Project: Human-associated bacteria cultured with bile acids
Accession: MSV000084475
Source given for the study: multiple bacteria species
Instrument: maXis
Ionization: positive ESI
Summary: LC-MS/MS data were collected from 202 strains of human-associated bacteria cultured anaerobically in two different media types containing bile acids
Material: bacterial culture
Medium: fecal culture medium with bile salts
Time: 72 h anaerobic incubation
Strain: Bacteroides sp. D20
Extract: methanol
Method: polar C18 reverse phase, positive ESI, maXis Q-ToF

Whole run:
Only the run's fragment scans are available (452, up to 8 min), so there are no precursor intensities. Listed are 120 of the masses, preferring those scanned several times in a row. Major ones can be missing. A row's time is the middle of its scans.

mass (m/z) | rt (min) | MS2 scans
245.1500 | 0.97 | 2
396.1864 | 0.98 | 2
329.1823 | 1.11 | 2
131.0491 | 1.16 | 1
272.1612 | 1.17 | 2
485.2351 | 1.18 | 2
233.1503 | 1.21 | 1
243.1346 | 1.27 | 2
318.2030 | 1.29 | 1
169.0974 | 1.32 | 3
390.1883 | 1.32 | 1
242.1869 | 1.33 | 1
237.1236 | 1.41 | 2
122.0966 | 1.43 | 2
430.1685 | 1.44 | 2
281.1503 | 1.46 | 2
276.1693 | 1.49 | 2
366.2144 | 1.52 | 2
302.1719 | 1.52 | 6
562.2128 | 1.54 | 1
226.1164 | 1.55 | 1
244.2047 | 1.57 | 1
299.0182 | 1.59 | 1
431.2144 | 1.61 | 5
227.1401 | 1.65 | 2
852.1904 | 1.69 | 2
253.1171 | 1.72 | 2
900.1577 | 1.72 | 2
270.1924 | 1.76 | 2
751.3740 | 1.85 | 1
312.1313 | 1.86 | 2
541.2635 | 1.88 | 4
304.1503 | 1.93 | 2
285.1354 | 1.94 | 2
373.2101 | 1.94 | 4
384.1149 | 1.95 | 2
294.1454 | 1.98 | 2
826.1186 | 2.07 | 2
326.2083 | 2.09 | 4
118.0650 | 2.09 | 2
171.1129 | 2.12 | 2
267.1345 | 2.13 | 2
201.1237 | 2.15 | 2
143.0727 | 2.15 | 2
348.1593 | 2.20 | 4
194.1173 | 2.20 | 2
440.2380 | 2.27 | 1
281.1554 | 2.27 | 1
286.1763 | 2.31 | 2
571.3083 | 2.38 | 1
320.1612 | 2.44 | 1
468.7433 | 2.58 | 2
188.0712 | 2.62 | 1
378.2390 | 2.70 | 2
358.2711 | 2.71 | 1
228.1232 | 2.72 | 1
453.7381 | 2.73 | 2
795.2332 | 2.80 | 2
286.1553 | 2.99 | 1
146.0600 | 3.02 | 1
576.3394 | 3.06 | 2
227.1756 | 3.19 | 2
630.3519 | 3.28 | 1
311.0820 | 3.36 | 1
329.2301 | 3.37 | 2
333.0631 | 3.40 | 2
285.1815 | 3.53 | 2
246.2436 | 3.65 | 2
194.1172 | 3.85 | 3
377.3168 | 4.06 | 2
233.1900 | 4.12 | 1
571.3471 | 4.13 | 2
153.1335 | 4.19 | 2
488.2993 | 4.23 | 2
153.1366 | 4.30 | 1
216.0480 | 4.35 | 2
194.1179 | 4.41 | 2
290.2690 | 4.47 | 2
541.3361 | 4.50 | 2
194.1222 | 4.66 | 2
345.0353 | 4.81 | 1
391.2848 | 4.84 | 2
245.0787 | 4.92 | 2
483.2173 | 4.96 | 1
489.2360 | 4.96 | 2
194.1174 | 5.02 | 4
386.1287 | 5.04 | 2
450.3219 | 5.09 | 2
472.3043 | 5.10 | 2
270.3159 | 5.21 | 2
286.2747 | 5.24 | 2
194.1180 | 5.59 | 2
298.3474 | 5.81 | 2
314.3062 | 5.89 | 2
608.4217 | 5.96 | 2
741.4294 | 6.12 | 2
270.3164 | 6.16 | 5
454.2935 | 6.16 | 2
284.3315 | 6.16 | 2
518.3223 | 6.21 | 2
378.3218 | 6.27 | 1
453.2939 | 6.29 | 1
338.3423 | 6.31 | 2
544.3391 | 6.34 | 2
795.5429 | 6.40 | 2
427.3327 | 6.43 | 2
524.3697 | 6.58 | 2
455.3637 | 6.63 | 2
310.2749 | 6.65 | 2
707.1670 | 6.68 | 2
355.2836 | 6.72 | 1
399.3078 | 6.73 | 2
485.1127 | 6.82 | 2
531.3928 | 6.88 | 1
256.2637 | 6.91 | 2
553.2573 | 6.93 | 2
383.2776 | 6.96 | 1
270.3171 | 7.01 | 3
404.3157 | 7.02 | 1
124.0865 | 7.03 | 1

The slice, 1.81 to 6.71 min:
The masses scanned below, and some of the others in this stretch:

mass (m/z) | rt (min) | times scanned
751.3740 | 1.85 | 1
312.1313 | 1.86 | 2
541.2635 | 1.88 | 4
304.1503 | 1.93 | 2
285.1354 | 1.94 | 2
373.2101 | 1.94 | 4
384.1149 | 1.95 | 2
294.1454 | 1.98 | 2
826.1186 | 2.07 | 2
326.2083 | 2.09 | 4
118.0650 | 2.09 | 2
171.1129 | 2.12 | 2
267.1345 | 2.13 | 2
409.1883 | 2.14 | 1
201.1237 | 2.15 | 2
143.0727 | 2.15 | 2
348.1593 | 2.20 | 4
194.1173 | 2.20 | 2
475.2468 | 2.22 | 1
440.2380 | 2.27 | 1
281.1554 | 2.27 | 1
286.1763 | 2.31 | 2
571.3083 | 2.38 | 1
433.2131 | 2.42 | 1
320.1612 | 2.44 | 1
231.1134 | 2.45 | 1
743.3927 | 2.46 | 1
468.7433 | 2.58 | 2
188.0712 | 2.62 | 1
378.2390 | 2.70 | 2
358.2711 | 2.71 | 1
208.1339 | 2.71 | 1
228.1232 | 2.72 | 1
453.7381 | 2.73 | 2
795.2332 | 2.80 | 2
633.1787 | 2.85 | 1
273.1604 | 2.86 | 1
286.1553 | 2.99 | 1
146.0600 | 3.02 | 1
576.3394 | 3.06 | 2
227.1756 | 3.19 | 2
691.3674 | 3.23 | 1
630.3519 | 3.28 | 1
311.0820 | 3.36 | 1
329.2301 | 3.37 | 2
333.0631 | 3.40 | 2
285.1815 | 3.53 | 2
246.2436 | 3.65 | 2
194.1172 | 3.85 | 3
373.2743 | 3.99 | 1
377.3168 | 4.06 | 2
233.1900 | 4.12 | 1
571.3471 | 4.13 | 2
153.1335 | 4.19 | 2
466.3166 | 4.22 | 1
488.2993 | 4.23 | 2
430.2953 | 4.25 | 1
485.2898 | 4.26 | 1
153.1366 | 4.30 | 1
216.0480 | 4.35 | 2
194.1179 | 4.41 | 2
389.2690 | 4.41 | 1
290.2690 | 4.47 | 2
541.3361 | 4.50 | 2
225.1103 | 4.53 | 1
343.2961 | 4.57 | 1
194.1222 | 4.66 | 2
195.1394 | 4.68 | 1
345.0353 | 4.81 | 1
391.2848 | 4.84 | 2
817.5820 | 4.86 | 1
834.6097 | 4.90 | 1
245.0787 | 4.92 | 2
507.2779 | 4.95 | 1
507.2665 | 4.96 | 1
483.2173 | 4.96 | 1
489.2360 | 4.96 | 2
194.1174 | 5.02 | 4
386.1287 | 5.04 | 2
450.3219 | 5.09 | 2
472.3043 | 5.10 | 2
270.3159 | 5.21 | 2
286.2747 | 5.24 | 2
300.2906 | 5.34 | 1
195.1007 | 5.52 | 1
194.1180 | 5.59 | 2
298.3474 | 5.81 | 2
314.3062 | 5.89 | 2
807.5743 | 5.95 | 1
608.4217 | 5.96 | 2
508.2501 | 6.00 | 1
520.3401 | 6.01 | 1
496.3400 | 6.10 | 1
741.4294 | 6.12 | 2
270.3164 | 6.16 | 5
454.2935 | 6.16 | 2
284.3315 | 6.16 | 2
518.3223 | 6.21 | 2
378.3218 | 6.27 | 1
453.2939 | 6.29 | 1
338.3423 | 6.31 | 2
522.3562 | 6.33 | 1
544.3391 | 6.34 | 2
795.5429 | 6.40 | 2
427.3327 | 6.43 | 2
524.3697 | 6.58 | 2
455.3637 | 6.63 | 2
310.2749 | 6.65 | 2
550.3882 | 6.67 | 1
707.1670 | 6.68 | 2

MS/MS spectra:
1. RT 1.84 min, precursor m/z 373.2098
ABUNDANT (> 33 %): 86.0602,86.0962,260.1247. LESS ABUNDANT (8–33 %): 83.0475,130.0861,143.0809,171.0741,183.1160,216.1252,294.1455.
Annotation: Likely formula C16H28N4O6 ([M+H]+, ion C16H29N4O6+). A better scan would help confirm this. Confidence 0.73.
Fragment ions:
  m/z 294.1455 C14H20N3O4+
  m/z 260.1247 C10H18N3O5+
  m/z 216.1252 C13H16N2O+•
  m/z 183.1160 C14H15+
  m/z 143.0809 C6H11N2O2+
  m/z 130.0861 C6H12NO2+
  m/z 86.0962 C5H12N+
  m/z 86.0602 C4H8NO+

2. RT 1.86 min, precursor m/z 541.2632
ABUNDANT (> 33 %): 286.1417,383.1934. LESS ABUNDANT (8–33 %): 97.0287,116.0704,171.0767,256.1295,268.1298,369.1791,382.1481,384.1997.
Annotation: Small ions: 116.0704 C5H10NO2+. No formula scored well. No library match.

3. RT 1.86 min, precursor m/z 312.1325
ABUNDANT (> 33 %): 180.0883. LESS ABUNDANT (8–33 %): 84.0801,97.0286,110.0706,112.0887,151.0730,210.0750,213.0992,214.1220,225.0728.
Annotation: Ion formula probably C12H18N5O5+. A better scan would help confirm this. Confidence 0.71.
Candidates for C12H17N5O5 [M+H]+, with the chance of each:
  N2,N2-Dimethylguanosine, CN(C)c1nc2c(ncn2C2OC(CO)C(O)C2O)c(=O)[nH]1 0.35
  something else 0.65
Fragment ions:
  m/z 225.0728 C9H11N3O4+•
  m/z 210.0750 C10H12NO4+
  m/z 180.0883 C7H10N5O+
  m/z 151.0730 C7H9N3O+•
  m/z 110.0706 C5H8N3+
  m/z 97.0286 C5H5O2+
  m/z 84.0801 C5H10N+

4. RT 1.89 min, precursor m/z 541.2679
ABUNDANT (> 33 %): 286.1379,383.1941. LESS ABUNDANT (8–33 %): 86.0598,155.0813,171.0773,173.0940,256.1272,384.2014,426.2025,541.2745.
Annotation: Small ions: 86.0598 C4H8NO+. No formula scored well. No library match.

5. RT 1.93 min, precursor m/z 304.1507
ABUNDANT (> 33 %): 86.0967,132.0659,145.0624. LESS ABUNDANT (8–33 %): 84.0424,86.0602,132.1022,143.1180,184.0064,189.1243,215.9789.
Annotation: Ion formula probably C12H22N3O6+. Confidence 0.55.
Candidates for C12H21N3O6 [M+H]+, with the chance of each:
  Asp-Gly-Leu, CC(C)CC(NC(=O)CNC(=O)C(N)CC(=O)O)C(=O)O 0.12
  Gly-Asp-Leu, CC(C)CC(NC(=O)C(CC(=O)O)NC(=O)CN)C(=O)O 0.09
  Asp-Gly-Ile, CCC(C)C(NC(=O)CNC(=O)C(N)CC(=O)O)C(=O)O 0.09
  Gly-Asp-Ile, CCC(C)C(NC(=O)C(CC(=O)O)NC(=O)CN)C(=O)O 0.05
  Leu-Gly-Asp, CC(C)CC(N)C(=O)NCC(=O)NC(CC(=O)O)C(=O)O 0.04
  something else 0.61
Fragment ions:
  m/z 189.1243 C8H17N2O3+
  m/z 145.0624 C8H7N3+•
  m/z 143.1180 C7H15N2O+
  m/z 132.1022 C6H14NO2+
  m/z 132.0659 C5H10NO3+
  m/z 86.0967 C5H12N+
  m/z 86.0602 C4H8NO+

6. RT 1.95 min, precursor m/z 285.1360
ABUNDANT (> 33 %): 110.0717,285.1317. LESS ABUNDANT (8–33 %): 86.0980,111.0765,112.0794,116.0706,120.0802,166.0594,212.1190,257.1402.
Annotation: Likely formula C15H16N4O2 ([M+H]+, ion C15H17N4O2+). A better scan would help confirm this. Confidence 0.74.
Candidates for C15H16N4O2 [M+H]+, with the chance of each:
  CYCLO(-HIS-PHE), O=C1NC(Cc2cnc[nH]2)C(=O)NC1Cc1ccccc1 0.32
  something else 0.68
Fragment ions:
  m/z 285.1317 precursor
  m/z 257.1402 C14H17N4O+ (CO lost)
  m/z 212.1190 C13H14N3+ (C2H3NO2 lost)
  m/z 120.0802 C8H10N+
  m/z 116.0706 C5H10NO2+
  m/z 110.0717 C5H8N3+

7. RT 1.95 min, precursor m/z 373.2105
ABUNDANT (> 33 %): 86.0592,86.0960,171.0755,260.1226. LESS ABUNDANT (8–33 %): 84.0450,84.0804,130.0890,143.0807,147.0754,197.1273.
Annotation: Ion formula probably C16H29N4O6+. A better scan would help confirm this. Confidence 0.65.
Fragment ions:
  m/z 260.1226 C10H18N3O5+
  m/z 197.1273 C10H17N2O2+
  m/z 171.0755 C7H11N2O3+
  m/z 147.0754 C5H11N2O3+
  m/z 143.0807 C6H11N2O2+
  m/z 86.0960 C5H12N+
  m/z 86.0592 C4H8NO+
  m/z 84.0804 C5H10N+
  m/z 84.0450 C4H6NO+

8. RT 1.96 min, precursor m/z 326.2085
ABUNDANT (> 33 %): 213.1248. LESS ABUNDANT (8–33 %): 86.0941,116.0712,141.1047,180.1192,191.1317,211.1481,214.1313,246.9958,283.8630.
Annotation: Likely formula C16H27N3O4 ([M+H]+, ion C16H28N3O4+). Confidence 0.79.
Candidates for C16H27N3O4 [M+H]+, with the chance of each:
  Ile-Pro-Pro, CCC(C)C(N)C(=O)N1CCCC1C(=O)N1CCCC1C(=O)O 0.39
  Leu-Pro-Pro, CC(C)CC(N)C(=O)N1CCCC1C(=O)N1CCCC1C(=O)O 0.24
  something else 0.37
Fragment ions:
  m/z 213.1248 C13H15N3+•
  m/z 116.0712 C5H10NO2+

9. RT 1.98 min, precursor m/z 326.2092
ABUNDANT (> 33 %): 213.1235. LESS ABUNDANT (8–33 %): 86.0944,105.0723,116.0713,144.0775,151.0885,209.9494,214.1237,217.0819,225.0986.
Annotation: Ion formula probably C16H28N3O4+. Confidence 0.55.
Candidates for C16H27N3O4 [M+H]+, with the chance of each:
  Ile-Pro-Pro, CCC(C)C(N)C(=O)N1CCCC1C(=O)N1CCCC1C(=O)O 0.39
  Leu-Pro-Pro, CC(C)CC(N)C(=O)N1CCCC1C(=O)N1CCCC1C(=O)O 0.08
  something else 0.53
Fragment ions:
  m/z 225.0986 C11H15NO4+•
  m/z 214.1237 C14H16NO+
  m/z 213.1235 C10H17N2O3+
  m/z 144.0775 C5H10N3O2+
  m/z 116.0713 C5H10NO2+

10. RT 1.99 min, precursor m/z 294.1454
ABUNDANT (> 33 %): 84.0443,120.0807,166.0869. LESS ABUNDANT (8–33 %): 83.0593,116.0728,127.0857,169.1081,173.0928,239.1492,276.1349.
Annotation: [M+H]+ of C14H19N3O4; probably Gln-Phe, NC(=O)CCC(N)C(=O)NC(Cc1ccccc1)C(=O)O or a near isomer. Confidence 0.80. Class: Carboxylic acids and derivatives.
Fragment ions:
  m/z 276.1349 C14H18N3O3+ (H2O lost)
  m/z 173.0928 C7H13N2O3+
  m/z 166.0869 C9H12NO2+
  m/z 127.0857 C6H11N2O+
  m/z 120.0807 C8H10N+
  m/z 84.0443 C4H6NO+
  m/z 83.0593 C4H7N2+

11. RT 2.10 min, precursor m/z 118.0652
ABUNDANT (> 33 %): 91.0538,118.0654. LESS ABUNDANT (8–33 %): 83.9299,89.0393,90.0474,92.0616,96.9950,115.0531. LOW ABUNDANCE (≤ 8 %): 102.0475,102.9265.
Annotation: The ion is C8H8N+. Confidence 1.00.
Fragment ions:
  m/z 118.0654 precursor
  m/z 92.0616 C7H8+•
  m/z 91.0538 C7H7+ (HCN lost)
  m/z 90.0474 C7H6+•
  m/z 89.0393 C7H5+ (CH3N lost)

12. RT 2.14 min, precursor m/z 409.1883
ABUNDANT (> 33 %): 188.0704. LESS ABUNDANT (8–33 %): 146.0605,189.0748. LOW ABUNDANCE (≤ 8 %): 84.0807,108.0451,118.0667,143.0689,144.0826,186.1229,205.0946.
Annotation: The ion is C22H25N4O4+. Confidence 0.99. Class: Indoles and derivatives.
Fragment ions:
  m/z 188.0704 C11H10NO2+
  m/z 146.0605 C9H8NO+
  m/z 108.0451 C6H6NO+
  m/z 84.0807 C5H10N+

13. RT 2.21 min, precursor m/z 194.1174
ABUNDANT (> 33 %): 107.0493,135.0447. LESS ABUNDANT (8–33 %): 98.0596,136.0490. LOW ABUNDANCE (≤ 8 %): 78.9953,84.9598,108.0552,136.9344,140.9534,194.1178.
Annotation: The ion is C11H16NO2+. Confidence 1.00.
Candidates, with the chance of each:
  (4-carboxyphenyl)methyl-trimethylazanium, C[N+](C)(C)Cc1ccc(C(=O)O)cc1 as [M]+ 0.14
  2-phenyl-2-(trimethylazaniumyl)acetate, C[N+](C)(C)C(C(=O)[O-])c1ccccc1 as [M+H]+ 0.03
  C[N+](C)(C)CC(=O)c1ccc(O)cc1 as [M]+ (in silico) 0.03
  something else 0.80
Fragment ions:
  m/z 194.1178 precursor
  m/z 135.0447 C8H7O2+ (C3H9N lost)
  m/z 107.0493 C7H7O+ (C4H9NO lost)
  m/z 98.0596 C5H8NO+ (C6H8O lost)

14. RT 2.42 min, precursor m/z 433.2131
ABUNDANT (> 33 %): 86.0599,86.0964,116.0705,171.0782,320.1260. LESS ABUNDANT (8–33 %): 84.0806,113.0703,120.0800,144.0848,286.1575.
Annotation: Ion formula probably C26H29N2O4+. Possibly formed in the source. Confidence 0.60.
Fragment ions:
  m/z 320.1260 C20H18NO3+
  m/z 286.1575 C21H20N+
  m/z 120.0800 C8H10N+
  m/z 116.0705 C5H10NO2+
  m/z 113.0703 C5H9N2O+
  m/z 86.0964 C5H12N+
  m/z 86.0599 C4H8NO+
  m/z 84.0806 C5H10N+

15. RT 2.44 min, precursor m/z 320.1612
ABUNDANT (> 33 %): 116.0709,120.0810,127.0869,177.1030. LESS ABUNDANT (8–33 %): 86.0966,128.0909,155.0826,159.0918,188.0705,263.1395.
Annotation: Likely formula C16H21N3O4 ([M+H]+, ion C16H22N3O4+). Confidence 0.96.
Candidates for C16H21N3O4 [M+H]+, with the chance of each:
  Gly-Phe-Pro, NCC(=O)NC(Cc1ccccc1)C(=O)N1CCCC1C(=O)O 0.11
  Gly-Pro-Phe, NCC(=O)N1CCCC1C(=O)NC(Cc1ccccc1)C(=O)O 0.05
  something else 0.84
Fragment ions:
  m/z 263.1395 C14H19N2O3+ (C2H3NO lost)
  m/z 188.0705 C11H10NO2+
  m/z 177.1030 C10H13N2O+
  m/z 159.0918 C10H11N2+
  m/z 127.0869 C6H11N2O+
  m/z 120.0810 C8H10N+
  m/z 116.0709 C5H10NO2+
  m/z 86.0966 C5H12N+

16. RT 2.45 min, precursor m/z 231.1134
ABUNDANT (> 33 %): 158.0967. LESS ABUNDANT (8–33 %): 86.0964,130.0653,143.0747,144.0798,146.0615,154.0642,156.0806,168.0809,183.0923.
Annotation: C13H14N2O2, [M+H]+: Tetrahydroharman-3-carboxylic acid or an isomer (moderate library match). CC1NC(C(=O)O)Cc2c1[nH]c1ccccc21. (Alkaloids and derivatives / Harmala alkaloids).
Fragment ions:
  m/z 168.0809 C12H10N+ (CH5NO2 lost)
  m/z 158.0967 C11H12N+ (C2H3NO2 lost)
  m/z 156.0806 C11H10N+ (C2H5NO2 lost)
  m/z 154.0642 C11H8N+ (C2H7NO2 lost)
  m/z 130.0653 C9H8N+

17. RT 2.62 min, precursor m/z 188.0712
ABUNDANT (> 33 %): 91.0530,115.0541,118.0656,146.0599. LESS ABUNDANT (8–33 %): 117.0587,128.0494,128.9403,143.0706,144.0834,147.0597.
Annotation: The ion is C11H10NO2+. Confidence 1.00.
Fragment ions:
  m/z 146.0599 C9H8NO+ (C2H2O lost)
  m/z 128.0494 C9H6N+ (C2H4O2 lost)
  m/z 118.0656 C8H8N+ (C3H2O2 lost)
  m/z 115.0541 C9H7+ (C2H3NO2 lost)
  m/z 91.0530 C7H7+ (C4H3NO2 lost)

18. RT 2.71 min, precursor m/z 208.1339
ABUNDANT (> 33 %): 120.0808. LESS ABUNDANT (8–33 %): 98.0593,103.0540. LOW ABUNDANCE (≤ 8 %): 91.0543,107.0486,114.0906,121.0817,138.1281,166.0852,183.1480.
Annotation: The ion is C12H18NO2+. Confidence 1.00. Class: Carboxylic acids and derivatives.
Fragment ions:
  m/z 138.1281 C9H16N+ (C3H2O2 lost)
  m/z 120.0808 C8H10N+ (C4H8O2 lost)
  m/z 114.0906 C6H12NO+ (C6H6O lost)
  m/z 107.0486 C7H7O+
  m/z 103.0540 C8H7+
  m/z 98.0593 C5H8NO+

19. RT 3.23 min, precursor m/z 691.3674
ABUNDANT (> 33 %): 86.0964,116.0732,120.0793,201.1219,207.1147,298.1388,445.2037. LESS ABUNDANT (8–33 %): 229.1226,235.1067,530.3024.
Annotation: Ion formula probably C33H51N6O10+. Confidence 0.55.
Candidates for C33H50N6O10 [M+H]+, with the chance of each:
  CCC(C)C(NC(=O)C(CC(=O)O)NC(=O)C(N)CC(C)C)C(=O)NC(CO)C(=O)NC(Cc1ccccc1)C(=O)N1CCCC1C(=O)O (in silico) 0.11
  something else 0.89
Fragment ions:
  m/z 530.3024 C32H40N3O4+
  m/z 298.1388 C13H20N3O5+
  m/z 235.1067 C12H15N2O3+
  m/z 229.1226 C15H17O2+
  m/z 86.0964 C5H12N+

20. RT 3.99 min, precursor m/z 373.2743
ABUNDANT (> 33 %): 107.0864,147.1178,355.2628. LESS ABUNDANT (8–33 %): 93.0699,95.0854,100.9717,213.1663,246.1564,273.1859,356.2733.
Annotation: The ion is C24H37O3+. Confidence 0.99. Class: Steroids and steroid derivatives.
Fragment ions:
  m/z 355.2628 C24H35O2+ (H2O lost)
  m/z 273.1859 C18H25O2+
  m/z 147.1178 C11H15+
  m/z 107.0864 C8H11+
  m/z 95.0854 C7H11+
  m/z 93.0699 C7H9+

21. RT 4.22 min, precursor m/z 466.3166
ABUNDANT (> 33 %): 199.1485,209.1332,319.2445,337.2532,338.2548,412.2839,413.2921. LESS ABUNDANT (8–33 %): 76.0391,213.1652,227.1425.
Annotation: Likely glycocholic acid, CC(CCC(=O)NCC(=O)O)C1CCC2C3C(O)CC4CC(O)CCC4(C)C3CC(O)C12C (C26H43NO6, [M+H]+). Confidence 0.88. Class: Steroids and steroid derivatives.
Candidates for C26H43NO6 [M+H]+, with the chance of each:
  glycocholic acid, CC(CCC(=O)NCC(=O)O)C1CCC2C3C(O)CC4CC(O)CCC4(C)C3CC(O)C12C 0.88
  something else 0.12
Fragment ions:
  m/z 412.2839 C26H38NO3+ (3 H2O lost)
  m/z 337.2532 C24H33O+
  m/z 227.1425 C16H19O+
  m/z 209.1332 C16H17+
  m/z 199.1485 C15H19+
  m/z 76.0391 C2H6NO2+

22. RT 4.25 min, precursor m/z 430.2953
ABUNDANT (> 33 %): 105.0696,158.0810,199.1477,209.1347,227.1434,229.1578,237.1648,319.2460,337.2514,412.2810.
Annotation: Comes out with scan 21, and together they fit one molecule, C26H43NO6, as [M+H]+ there and [M+H-2H2O]+ here. That would make the ion C26H40NO4+.
Fragment ions:
  m/z 337.2514 C24H33O+ (C2H7NO3 lost)
  m/z 237.1648 C18H21+
  m/z 229.1578 C16H21O+
  m/z 227.1434 C16H19O+
  m/z 199.1477 C15H19+
  m/z 158.0810 C7H12NO3+
  m/z 105.0696 C8H9+

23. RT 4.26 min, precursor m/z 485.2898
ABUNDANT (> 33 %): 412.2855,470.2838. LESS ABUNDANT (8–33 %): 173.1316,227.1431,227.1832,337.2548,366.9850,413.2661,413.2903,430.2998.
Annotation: Ion formula probably C27H42NaO6+. A better scan would help confirm this.

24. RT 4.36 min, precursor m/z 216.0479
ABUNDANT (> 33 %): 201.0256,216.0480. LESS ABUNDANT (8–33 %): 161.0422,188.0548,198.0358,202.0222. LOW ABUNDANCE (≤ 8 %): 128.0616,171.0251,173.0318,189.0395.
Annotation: Likely formula C12H9NOS ([M+H]+, ion C12H10NOS+). A better scan would help confirm this. Confidence 0.75.
Fragment ions:
  m/z 216.0480 precursor
  m/z 201.0256 C11H7NOS+•
  m/z 198.0358 C12H8NS+ (H2O lost)
  m/z 171.0251 C11H7S+ (CH3NO lost)
  m/z 161.0422 C10H9S+ (C2HNO lost)
  m/z 128.0616 C10H8+•

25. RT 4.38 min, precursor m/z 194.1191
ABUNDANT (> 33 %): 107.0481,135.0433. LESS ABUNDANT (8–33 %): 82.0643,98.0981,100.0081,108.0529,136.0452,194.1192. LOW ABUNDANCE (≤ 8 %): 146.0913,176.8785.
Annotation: The ion is C11H16NO2+. A better scan would help confirm this. Confidence 0.97.
Fragment ions:
  m/z 194.1192 precursor
  m/z 135.0433 C8H7O2+ (C3H9N lost)
  m/z 107.0481 C7H7O+ (C4H9NO lost)
  m/z 82.0643 C5H8N+

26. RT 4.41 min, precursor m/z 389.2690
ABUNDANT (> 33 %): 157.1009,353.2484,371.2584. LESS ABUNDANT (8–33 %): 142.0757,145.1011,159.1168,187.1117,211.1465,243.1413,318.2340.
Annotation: [M+H-H2O]+ of C24H38O5; probably 7-Ketodeoxycholic acid, CC(CCC(=O)O)C1CCC2C3C(=O)CC4CC(O)CCC4(C)C3CC(O)C12C or a near isomer. Confidence 0.82. Class: Steroids and steroid derivatives.
Candidates, with the chance of each:
  7-Ketodeoxycholic acid, CC(CCC(=O)O)C1CCC2C3C(=O)CC4CC(O)CCC4(C)C3CC(O)C12C as [M+H-H2O]+ 0.37
  3,12-Diketocholanic acid, CC(CCC(=O)O)C1CCC2C3CCC4CC(=O)CCC4(C)C3CC(=O)C12C as [M+H]+ 0.09
  something else 0.54
Fragment ions:
  m/z 371.2584 C24H35O3+ (H2O lost)
  m/z 353.2484 C24H33O2+ (2 H2O lost)
  m/z 318.2340 C24H30+•
  m/z 211.1465 C16H19+
  m/z 187.1117 C13H15O+
  m/z 159.1168 C12H15+
  m/z 157.1009 C12H13+
  m/z 145.1011 C11H13+

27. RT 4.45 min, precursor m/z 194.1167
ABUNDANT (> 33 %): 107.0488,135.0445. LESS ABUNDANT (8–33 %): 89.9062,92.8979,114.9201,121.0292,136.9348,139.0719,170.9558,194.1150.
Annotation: The ion is C11H16NO2+. Confidence 0.90.
Fragment ions:
  m/z 135.0445 C8H7O2+ (C3H9N lost)
  m/z 121.0292 C7H5O2+ (C4H11N lost)
  m/z 107.0488 C7H7O+ (C4H9NO lost)

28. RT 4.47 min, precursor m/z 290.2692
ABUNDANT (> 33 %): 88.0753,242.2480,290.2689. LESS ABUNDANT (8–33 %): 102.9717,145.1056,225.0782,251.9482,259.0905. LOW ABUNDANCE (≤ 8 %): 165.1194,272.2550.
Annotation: Ion formula probably C16H36NO3+. Confidence 0.84.
Fragment ions:
  m/z 290.2689 precursor
  m/z 242.2480 C15H32NO+ (CH4O2 lost)
  m/z 88.0753 C4H10NO+

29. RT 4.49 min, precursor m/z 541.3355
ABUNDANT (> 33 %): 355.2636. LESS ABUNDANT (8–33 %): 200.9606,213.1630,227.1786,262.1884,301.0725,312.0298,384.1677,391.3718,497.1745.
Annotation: The ion is C29H49O9+. A better scan would help confirm this. Some main peaks are unassigned, so the spectrum may be mixed.

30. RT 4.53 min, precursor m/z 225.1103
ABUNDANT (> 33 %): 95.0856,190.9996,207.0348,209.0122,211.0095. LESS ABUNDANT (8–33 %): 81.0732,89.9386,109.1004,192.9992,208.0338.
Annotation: Ion formula probably C10H18NaO4+. The call may need more than this one scan. Some main peaks are unassigned, so the spectrum may be mixed.

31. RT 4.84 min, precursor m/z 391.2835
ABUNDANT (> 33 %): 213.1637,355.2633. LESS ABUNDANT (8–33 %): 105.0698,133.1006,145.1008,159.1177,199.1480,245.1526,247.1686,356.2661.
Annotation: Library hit: cholic acid; C24H40O5; [M+H-H2O]+; C12CC(O)C3(C)C(C(C)CCC(=O)O)CCC3C1C(O)CC1CC(O)CCC12C. The spectrum does not separate it from 1beta,3alpha,7alpha-Trihydroxy-5beta-cholan-24-oic Acid (CC(CCC(=O)O)C1CCC2C3C(O)CC4CC(O)CC(O)C4(C)C3CCC12C).
Fragment ions:
  m/z 355.2633 C24H35O2+ (2 H2O lost)
  m/z 247.1686 C16H23O2+
  m/z 245.1526 C16H21O2+
  m/z 213.1637 C16H21+
  m/z 199.1480 C15H19+
  m/z 159.1177 C12H15+
  m/z 145.1008 C11H13+
  m/z 133.1006 C10H13+
  m/z 105.0698 C8H9+

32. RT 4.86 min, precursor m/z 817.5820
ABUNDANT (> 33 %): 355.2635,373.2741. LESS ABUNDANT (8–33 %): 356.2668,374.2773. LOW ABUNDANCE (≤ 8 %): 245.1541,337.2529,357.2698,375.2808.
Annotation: Appears at about the same time as scan 31, and together they fit one molecule, C24H40O5, as [M+H-H2O]+ there and [2M+H]+ here. The ion is then C48H81O10+.
Fragment ions:
  m/z 373.2741 C24H37O3+
  m/z 355.2635 C24H35O2+
  m/z 337.2529 C24H33O+

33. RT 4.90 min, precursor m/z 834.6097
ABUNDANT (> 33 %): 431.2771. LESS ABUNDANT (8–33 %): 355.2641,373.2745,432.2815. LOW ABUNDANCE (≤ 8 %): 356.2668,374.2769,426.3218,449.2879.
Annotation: Elutes with scan 31, and together they fit one molecule, C24H40O5, as [M+H-H2O]+ there and [2M+NH4]+ here. The ion is then C48H84NO10+.
Fragment ions:
  m/z 449.2879 C26H41O6+
  m/z 431.2771 C26H39O5+
  m/z 373.2745 C24H37O3+
  m/z 355.2641 C24H35O2+

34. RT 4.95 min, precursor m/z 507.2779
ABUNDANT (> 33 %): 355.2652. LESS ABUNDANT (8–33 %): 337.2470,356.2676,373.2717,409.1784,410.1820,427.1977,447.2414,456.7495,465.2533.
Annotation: No formula scored well. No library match.

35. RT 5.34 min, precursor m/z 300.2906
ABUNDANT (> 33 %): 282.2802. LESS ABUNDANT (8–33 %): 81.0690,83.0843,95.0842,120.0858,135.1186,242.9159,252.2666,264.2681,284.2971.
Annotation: The ion is C18H38NO2+. Confidence 1.00.
Fragment ions:
  m/z 282.2802 C18H36NO+ (H2O lost)
  m/z 264.2681 C18H34N+ (2 H2O lost)
  m/z 252.2666 C17H34N+ (CH4O2 lost)
  m/z 83.0843 C6H11+
  m/z 81.0690 C6H9+

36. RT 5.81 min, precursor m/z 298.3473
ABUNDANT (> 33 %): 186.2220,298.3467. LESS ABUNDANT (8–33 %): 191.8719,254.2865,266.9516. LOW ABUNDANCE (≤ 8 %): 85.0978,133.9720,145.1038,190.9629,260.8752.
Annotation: The ion is C20H44N+. Confidence 0.98. Class: Organonitrogen compounds.
Fragment ions:
  m/z 298.3467 precursor
  m/z 186.2220 C12H28N+

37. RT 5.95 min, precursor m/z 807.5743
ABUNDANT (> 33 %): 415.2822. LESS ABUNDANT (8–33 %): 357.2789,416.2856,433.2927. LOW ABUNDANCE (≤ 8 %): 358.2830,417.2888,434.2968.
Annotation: The ion is C48H80NaO8+. Confidence 1.00.
Fragment ions:
  m/z 357.2789 C24H37O2+

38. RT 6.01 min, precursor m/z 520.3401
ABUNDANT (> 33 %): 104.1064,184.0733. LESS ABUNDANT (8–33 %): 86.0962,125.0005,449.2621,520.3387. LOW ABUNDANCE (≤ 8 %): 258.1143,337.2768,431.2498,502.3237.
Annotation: Lipid: LPC 18:2 (C26H50NO7P, [M+H]+).
Fragment ions:
  m/z 520.3387 precursor
  m/z 184.0733 C5H15NO4P+
  m/z 125.0005 C2H6O4P+
  m/z 104.1064 C5H14NO+
  m/z 86.0962 C5H12N+

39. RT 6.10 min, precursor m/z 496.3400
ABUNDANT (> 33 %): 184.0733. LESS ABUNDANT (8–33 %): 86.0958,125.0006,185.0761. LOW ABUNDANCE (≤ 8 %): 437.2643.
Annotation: The ion is C24H51NO7P+. Confidence 1.00.
Fragment ions:
  m/z 184.0733 C5H15NO4P+
  m/z 125.0006 C2H6O4P+
  m/z 86.0958 C5H12N+

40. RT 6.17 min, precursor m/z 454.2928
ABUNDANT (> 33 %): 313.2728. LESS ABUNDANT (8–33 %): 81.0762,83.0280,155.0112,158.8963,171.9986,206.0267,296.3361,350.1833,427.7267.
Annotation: Lipid: LPE 16:0 (C21H44NO7P, [M+H]+).
Fragment ions:
  m/z 313.2728 C19H37O3+
  m/z 155.0112 C3H8O5P+

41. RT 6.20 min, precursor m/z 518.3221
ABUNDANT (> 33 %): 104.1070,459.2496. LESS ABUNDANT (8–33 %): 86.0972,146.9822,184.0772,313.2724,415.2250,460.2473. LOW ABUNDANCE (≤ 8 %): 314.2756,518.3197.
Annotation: Level 3: C24H50NO7P | [M+Na]+ | LPC 16:0 or isomer. The spectrum gives chain length, not branching or attachment site.
Fragment ions:
  m/z 518.3197 precursor
  m/z 459.2496 C21H41NaO7P+ (C3H9N lost)
  m/z 313.2724 C19H37O3+
  m/z 146.9822 C2H5NaO4P+
  m/z 104.1070 C5H14NO+
  m/z 86.0972 C5H12N+

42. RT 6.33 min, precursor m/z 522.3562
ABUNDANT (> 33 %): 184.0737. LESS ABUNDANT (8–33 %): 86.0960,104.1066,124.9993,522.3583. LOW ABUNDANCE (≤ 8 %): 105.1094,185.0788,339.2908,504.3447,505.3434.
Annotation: Lipid: LPC 18:1 (C26H52NO7P, [M+H]+). The chain is known only by its carbons and double bonds.
Fragment ions:
  m/z 522.3583 precursor
  m/z 504.3447 C26H51NO6P+ (H2O lost)
  m/z 184.0737 C5H15NO4P+
  m/z 124.9993 C2H6O4P+
  m/z 104.1066 C5H14NO+
  m/z 86.0960 C5H12N+

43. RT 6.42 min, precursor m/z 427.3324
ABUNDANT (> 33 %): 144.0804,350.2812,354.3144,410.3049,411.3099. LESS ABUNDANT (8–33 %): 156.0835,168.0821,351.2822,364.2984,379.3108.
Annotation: The ion is C27H43N2O2+. Confidence 0.95.
Fragment ions:
  m/z 410.3049 C27H40NO2+ (NH3 lost)
  m/z 379.3108 C26H39N2+ (CH4O2 lost)
  m/z 364.2984 C26H38N+ (CH5NO2 lost)
  m/z 354.3144 C25H40N+ (C2H3NO2 lost)
  m/z 144.0804 C10H10N+

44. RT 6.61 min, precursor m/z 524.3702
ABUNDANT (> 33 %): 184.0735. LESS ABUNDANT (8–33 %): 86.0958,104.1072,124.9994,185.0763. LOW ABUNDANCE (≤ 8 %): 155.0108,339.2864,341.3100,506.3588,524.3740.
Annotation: lysophosphatidylcholine; LPC 18:0; C26H54NO7P; [M+H]+.
Fragment ions:
  m/z 524.3740 precursor
  m/z 506.3588 C26H53NO6P+ (H2O lost)
  m/z 184.0735 C5H15NO4P+
  m/z 124.9994 C2H6O4P+
  m/z 104.1072 C5H14NO+
  m/z 86.0958 C5H12N+

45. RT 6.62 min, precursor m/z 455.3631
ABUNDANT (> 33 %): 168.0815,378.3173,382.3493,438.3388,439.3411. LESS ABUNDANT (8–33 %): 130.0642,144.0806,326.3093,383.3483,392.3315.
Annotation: Likely formula C29H46N2O2 ([M+H]+, ion C29H47N2O2+). Confidence 0.94.
Candidates for C29H46N2O2 [M+H]+, with the chance of each:
  CCCCCCCCCCCCCCCCCC1NC(C(=O)O)Cc2c1[nH]c1ccccc21 (in silico) 0.20
  something else 0.80
Fragment ions:
  m/z 438.3388 C29H44NO2+ (NH3 lost)
  m/z 392.3315 C28H42N+ (CH5NO2 lost)
  m/z 382.3493 C27H44N+ (C2H3NO2 lost)
  m/z 378.3173 C27H40N+ (C2H7NO2 lost)
  m/z 168.0815 C12H10N+
  m/z 144.0806 C10H10N+
  m/z 130.0642 C9H8N+

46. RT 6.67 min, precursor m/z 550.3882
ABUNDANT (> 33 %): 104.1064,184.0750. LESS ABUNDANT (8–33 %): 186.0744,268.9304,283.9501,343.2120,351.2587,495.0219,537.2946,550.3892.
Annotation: Fragments are those of a lysophosphatidylcholine. Mass fits LPC 20:1, C28H56NO7P, as [M+H]+. The chain is known only by its carbons and double bonds.
Fragment ions:
  m/z 550.3892 precursor
  m/z 184.0750 C12H10NO+
  m/z 104.1064 C5H14NO+

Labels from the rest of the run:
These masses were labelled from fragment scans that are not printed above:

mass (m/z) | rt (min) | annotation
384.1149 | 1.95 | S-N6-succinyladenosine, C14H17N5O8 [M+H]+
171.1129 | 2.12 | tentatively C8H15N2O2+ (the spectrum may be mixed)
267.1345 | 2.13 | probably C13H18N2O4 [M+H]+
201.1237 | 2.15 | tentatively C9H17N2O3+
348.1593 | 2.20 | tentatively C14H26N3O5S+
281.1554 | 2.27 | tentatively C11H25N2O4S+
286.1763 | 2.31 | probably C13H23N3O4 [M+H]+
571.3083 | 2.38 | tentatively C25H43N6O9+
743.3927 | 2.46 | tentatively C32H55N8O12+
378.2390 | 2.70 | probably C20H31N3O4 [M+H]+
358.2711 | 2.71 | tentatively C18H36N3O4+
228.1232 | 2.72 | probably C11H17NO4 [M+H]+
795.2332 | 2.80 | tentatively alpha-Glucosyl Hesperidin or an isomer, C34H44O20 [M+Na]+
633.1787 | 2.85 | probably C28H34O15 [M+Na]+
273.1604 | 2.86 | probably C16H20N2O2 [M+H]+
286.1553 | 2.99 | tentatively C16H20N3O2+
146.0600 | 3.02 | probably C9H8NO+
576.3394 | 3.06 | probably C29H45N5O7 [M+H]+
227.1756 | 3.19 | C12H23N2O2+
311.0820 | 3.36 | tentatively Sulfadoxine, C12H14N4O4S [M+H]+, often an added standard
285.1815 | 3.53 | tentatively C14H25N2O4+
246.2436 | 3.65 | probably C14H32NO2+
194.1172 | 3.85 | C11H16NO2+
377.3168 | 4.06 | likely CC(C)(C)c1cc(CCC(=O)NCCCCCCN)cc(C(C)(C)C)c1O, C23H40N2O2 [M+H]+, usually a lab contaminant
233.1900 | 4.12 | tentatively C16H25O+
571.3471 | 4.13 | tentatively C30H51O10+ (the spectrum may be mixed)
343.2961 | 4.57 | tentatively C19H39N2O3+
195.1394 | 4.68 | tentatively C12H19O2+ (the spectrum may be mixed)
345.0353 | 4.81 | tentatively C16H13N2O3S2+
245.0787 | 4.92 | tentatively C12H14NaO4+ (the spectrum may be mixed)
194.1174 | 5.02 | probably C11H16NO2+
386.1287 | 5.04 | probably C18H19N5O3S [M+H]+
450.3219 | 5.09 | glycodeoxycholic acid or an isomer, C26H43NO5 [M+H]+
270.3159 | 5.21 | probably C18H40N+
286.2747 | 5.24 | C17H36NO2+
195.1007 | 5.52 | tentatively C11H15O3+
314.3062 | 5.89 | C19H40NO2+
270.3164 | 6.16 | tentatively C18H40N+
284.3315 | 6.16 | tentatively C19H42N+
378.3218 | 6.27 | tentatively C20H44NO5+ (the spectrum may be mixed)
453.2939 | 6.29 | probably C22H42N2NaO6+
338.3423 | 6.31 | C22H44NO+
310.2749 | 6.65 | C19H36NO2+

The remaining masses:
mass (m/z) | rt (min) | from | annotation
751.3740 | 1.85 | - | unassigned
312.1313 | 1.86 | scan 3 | tentatively C12H18N5O5+
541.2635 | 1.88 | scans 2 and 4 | unassigned
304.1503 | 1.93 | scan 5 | tentatively C12H22N3O6+
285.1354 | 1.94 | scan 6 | probably C15H16N4O2 [M+H]+
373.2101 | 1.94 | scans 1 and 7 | probably C16H28N4O6 [M+H]+
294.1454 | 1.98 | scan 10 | likely Gln-Phe or an isomer, C14H19N3O4 [M+H]+
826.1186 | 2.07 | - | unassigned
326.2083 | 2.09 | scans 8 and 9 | probably C16H27N3O4 [M+H]+
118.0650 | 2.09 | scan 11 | C8H8N+
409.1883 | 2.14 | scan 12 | C22H25N4O4+
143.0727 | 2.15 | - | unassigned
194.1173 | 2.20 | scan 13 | C11H16NO2+
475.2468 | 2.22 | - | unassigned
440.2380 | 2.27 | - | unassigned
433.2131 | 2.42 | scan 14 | tentatively C26H29N2O4+
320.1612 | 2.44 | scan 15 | probably C16H21N3O4 [M+H]+
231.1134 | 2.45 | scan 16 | tentatively Tetrahydroharman-3-carboxylic acid or an isomer, C13H14N2O2 [M+H]+
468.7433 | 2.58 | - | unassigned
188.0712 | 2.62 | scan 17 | C11H10NO2+
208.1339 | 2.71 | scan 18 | C12H18NO2+
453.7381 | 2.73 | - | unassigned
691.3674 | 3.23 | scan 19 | tentatively C33H51N6O10+
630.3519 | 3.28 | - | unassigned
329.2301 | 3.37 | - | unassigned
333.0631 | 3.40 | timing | probably [M+Na]+ of the molecule that gives 311.0820 (tentatively Sulfadoxine), often an added standard
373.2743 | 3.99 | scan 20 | C24H37O3+
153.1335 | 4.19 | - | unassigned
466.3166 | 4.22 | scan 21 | likely glycocholic acid, C26H43NO6 [M+H]+
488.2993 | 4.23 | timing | probably [M+Na]+ of the molecule that gives 466.3166 (likely glycocholic acid)
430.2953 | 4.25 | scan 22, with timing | probably [M+H-2H2O]+ of the molecule that gives 466.3166 (likely glycocholic acid)
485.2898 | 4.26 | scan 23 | tentatively C27H42NaO6+
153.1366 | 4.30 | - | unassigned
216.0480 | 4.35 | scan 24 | probably C12H9NOS [M+H]+
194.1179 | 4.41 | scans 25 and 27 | probably C11H16NO2+
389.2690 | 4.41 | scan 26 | likely 7-Ketodeoxycholic acid or an isomer, C24H38O5 [M+H-H2O]+
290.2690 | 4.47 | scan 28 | tentatively C16H36NO3+
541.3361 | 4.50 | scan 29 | probably C29H49O9+ (the spectrum may be mixed)
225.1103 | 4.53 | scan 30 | tentatively C10H18NaO4+ (the spectrum may be mixed)
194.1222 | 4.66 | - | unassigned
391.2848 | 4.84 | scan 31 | putatively cholic acid or an isomer, C24H40O5 [M+H-H2O]+
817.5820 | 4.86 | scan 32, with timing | probably [2M+H]+ of the molecule that gives 391.2848 (putatively cholic acid or an isomer)
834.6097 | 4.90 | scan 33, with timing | probably [2M+NH4]+ of the molecule that gives 391.2848 (putatively cholic acid or an isomer)
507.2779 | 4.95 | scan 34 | unassigned
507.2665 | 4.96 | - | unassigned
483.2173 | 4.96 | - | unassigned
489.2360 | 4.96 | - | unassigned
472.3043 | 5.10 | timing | probably [M+Na]+ of the molecule that gives 450.3219 (glycodeoxycholic acid or an isomer)
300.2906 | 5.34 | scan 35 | C18H38NO2+
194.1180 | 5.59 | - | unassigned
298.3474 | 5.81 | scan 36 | C20H44N+
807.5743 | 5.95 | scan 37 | C48H80NaO8+
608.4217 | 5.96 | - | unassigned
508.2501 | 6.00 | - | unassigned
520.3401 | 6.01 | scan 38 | LPC 18:2, C26H50NO7P [M+H]+
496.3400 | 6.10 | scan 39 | C24H51NO7P+
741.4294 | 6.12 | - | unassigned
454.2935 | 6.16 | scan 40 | LPE 16:0, C21H44NO7P [M+H]+
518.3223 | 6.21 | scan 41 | tentatively LPC 16:0 or an isomer, C24H50NO7P [M+Na]+
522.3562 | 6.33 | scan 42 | LPC 18:1, C26H52NO7P [M+H]+
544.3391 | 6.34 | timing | probably [M+Na]+ of the molecule that gives 522.3562 (LPC 18:1)
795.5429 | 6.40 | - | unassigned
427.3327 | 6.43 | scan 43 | C27H43N2O2+
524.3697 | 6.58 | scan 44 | LPC 18:0, C26H54NO7P [M+H]+
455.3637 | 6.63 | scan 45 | probably C29H46N2O2 [M+H]+
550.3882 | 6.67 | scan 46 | LPC 20:1, C28H56NO7P [M+H]+
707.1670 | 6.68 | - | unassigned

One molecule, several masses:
- At 3.36 min, 2 masses probably come from one molecule, tentatively Sulfadoxine (C12H14N4O4S), often an added standard: 311.0820 [M+H]+ and 333.0631 [M+Na]+.
- At 4.22 min, 3 masses probably come from one molecule, likely glycocholic acid (C26H43NO6): 466.3166 [M+H]+, 488.2993 [M+Na]+ and 430.2953 [M+H-2H2O]+.
- At 4.84 min, 3 masses probably come from one molecule, putatively cholic acid or an isomer (C24H40O5): 391.2848 [M+H-H2O]+, 817.5820 [2M+H]+ and 834.6097 [2M+NH4]+.
- At 5.09 min, 2 masses probably come from one molecule, glycodeoxycholic acid or an isomer (C26H43NO5): 450.3219 [M+H]+ and 472.3043 [M+Na]+.
- At 6.33 min, 2 masses probably come from one molecule, LPC 18:1 (C26H52NO7P): 522.3562 [M+H]+ and 544.3391 [M+Na]+.